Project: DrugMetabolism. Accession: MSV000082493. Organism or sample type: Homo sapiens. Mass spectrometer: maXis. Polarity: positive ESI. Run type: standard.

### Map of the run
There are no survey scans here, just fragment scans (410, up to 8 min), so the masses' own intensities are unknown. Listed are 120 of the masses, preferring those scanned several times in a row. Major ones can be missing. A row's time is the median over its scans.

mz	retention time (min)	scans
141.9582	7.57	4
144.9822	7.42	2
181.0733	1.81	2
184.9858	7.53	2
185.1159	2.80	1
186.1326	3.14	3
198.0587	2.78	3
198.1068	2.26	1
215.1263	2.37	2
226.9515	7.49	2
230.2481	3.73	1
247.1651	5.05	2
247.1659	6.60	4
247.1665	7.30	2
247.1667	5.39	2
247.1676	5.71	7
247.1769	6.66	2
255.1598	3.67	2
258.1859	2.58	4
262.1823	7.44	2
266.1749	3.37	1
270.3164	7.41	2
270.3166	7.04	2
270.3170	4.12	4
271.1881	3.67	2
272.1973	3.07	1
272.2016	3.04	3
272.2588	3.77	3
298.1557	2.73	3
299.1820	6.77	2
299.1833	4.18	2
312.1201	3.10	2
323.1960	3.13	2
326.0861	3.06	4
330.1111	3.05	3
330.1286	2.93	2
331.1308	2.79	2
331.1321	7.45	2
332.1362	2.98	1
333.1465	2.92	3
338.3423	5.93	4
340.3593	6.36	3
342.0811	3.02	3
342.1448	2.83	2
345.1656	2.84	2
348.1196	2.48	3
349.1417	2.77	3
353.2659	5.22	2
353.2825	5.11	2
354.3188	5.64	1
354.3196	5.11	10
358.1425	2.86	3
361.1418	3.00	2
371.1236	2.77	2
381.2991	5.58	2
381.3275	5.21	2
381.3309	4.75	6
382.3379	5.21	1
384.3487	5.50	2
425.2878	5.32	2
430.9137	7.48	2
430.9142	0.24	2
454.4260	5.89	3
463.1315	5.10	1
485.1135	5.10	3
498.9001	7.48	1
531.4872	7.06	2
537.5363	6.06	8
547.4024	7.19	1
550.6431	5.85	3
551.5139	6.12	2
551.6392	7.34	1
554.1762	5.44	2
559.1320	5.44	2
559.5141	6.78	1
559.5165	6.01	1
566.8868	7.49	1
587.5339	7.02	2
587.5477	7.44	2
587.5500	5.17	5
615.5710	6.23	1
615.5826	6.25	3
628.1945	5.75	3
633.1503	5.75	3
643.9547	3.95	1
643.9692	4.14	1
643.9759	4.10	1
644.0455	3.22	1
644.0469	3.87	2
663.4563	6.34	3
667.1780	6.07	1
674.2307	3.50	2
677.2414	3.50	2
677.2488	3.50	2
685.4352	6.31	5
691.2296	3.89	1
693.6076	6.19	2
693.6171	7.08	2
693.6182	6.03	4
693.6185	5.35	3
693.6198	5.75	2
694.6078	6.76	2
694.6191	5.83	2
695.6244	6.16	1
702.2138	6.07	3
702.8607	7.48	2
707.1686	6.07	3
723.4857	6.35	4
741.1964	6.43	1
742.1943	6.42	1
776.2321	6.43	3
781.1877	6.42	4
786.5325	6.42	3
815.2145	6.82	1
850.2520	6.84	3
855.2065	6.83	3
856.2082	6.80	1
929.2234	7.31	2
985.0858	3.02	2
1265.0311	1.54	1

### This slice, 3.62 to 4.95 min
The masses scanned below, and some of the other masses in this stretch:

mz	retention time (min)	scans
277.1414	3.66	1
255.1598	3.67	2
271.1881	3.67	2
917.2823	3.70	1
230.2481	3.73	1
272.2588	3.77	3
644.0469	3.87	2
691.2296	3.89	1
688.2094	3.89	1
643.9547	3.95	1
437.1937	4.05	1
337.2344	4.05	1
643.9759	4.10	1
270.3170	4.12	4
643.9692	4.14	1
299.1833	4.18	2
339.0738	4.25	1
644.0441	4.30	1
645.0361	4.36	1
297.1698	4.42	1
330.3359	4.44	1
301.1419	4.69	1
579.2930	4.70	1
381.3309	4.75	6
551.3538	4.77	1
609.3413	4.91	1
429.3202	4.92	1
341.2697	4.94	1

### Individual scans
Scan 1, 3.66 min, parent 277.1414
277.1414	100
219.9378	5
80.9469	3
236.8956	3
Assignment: Tentative composition C16H21O4+. A better scan would help confirm this.

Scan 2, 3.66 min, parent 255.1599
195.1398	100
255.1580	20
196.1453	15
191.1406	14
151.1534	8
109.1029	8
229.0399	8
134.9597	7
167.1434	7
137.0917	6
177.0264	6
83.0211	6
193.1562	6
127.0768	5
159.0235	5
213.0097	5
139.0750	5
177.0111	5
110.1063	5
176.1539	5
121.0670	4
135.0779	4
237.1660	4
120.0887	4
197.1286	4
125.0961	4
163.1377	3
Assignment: The ion is C14H23O4+. A better scan would help confirm this.

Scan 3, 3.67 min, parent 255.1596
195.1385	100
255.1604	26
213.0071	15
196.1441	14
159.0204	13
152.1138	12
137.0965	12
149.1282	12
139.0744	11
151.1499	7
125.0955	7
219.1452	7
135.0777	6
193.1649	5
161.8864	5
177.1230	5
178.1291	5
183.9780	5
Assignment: Likely formula C14H22O4 ([M+H]+, ion C14H23O4+). A better scan would help confirm this.
Assigned peaks:
125.0955 = C8H13O+
137.0965 = C9H13O+
139.0744 = C8H11O2+
195.1385 = C12H19O2+ (loss of C2H4O2)
255.1604 = C14H23O4+ precursor

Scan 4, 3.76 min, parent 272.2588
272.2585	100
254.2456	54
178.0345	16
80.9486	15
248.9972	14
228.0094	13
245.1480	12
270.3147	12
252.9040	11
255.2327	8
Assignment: The ion is C16H34NO2+.

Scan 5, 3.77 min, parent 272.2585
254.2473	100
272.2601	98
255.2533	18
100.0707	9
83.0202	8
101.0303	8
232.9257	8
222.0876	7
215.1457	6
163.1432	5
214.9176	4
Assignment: The ion is C16H34NO2+. A better scan would help confirm this.
Assigned peaks:
254.2473 = C16H32NO+ (loss of H2O)
272.2601 = C16H34NO2+ precursor

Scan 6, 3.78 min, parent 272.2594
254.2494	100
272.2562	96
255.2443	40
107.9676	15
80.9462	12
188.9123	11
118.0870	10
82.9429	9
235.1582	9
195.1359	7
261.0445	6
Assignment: Tentative composition C16H34NO2+.
Assigned peaks:
118.0870 = C5H12NO2+
254.2494 = C16H32NO+ (loss of H2O)
272.2562 = C16H34NO2+ precursor
Candidates for C16H33NO2 [M+H]+, with the chance of each:
3-dehydrohexadecasphinganine, CCCCCCCCCCCCCC(=O)C(N)CO (0.11)
not listed (0.89)

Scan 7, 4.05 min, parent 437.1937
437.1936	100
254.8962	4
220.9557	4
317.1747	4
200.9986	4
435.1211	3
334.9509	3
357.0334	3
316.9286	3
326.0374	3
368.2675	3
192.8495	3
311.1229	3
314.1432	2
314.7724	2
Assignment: Tentative composition C24H30NaO6+. Another ion of the same compound would help confirm this.

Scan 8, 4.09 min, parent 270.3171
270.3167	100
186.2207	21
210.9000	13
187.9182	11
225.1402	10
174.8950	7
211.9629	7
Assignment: Tentative composition C18H40N+.

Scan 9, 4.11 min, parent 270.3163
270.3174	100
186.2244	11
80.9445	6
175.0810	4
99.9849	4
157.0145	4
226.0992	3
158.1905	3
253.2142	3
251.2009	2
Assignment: Tentative composition C18H40N+.

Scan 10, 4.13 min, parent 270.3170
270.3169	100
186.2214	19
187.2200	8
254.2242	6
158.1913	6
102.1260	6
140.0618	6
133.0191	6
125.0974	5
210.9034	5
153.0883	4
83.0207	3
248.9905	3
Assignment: The ion is C18H40N+. A better scan would help confirm this.

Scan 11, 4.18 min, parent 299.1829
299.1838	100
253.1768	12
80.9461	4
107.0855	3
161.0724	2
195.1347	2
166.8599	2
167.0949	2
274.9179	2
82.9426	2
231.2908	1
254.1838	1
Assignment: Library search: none. No confident formula. Losses from the precursor: CH2O2 to 253.1768. By mass alone: 107.0855 C8H11+.

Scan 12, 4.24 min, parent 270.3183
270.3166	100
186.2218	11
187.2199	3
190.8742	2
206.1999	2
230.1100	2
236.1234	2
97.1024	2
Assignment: Tentative composition C18H40N+. A better scan would help confirm this.
Assigned peaks:
97.1024 = C7H13+
186.2218 = C12H28N+ (loss of C6H12)
270.3166 = C18H40N+ precursor

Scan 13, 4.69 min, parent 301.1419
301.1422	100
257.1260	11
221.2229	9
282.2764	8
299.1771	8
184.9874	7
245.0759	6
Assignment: Tentative composition C16H22NaO4+. A better scan would help confirm this.

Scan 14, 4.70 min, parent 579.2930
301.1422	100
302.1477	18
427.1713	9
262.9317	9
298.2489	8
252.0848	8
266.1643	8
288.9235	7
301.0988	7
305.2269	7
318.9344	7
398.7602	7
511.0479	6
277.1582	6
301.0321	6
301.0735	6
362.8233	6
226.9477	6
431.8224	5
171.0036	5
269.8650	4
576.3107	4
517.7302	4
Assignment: Tentative composition C32H44NaO8+. A better scan would help confirm this.
Assigned peaks:
277.1582 = C20H21O+
305.2269 = C23H29+

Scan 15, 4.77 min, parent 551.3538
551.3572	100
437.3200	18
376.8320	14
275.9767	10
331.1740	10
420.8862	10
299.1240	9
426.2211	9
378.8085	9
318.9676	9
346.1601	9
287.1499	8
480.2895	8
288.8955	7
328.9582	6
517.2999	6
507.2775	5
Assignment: The ion is C29H52NaO8+. Another ion of the same compound would help confirm this.

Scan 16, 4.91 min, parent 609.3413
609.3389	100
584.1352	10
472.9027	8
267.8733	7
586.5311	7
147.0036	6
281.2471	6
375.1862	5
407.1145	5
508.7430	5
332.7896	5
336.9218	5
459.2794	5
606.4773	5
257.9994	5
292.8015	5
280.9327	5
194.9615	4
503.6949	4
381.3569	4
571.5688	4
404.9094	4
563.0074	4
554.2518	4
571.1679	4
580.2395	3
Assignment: The ion is C34H50NaO8+. Another ion of the same compound would help confirm this.

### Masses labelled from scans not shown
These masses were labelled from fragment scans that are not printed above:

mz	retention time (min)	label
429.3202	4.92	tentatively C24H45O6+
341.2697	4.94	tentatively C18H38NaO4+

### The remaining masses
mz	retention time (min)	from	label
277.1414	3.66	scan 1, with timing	tentatively C16H21O4+, though it may just be [M+Na]+ of the molecule that gives 255.1598 (C14H22O4)
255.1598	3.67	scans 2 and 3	probably C14H22O4 [M+H]+
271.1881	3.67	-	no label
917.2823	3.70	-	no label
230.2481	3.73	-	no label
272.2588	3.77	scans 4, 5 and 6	probably C16H34NO2+
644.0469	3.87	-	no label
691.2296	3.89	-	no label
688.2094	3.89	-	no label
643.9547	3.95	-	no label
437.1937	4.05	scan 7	tentatively C24H30NaO6+
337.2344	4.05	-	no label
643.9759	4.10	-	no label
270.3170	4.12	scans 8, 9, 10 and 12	tentatively C18H40N+
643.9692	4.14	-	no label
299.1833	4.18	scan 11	no label
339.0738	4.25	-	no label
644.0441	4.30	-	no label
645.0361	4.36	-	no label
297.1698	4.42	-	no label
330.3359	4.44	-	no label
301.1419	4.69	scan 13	tentatively C16H22NaO4+
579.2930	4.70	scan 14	tentatively C32H44NaO8+
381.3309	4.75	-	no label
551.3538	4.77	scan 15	probably C29H52NaO8+
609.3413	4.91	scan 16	probably C34H50NaO8+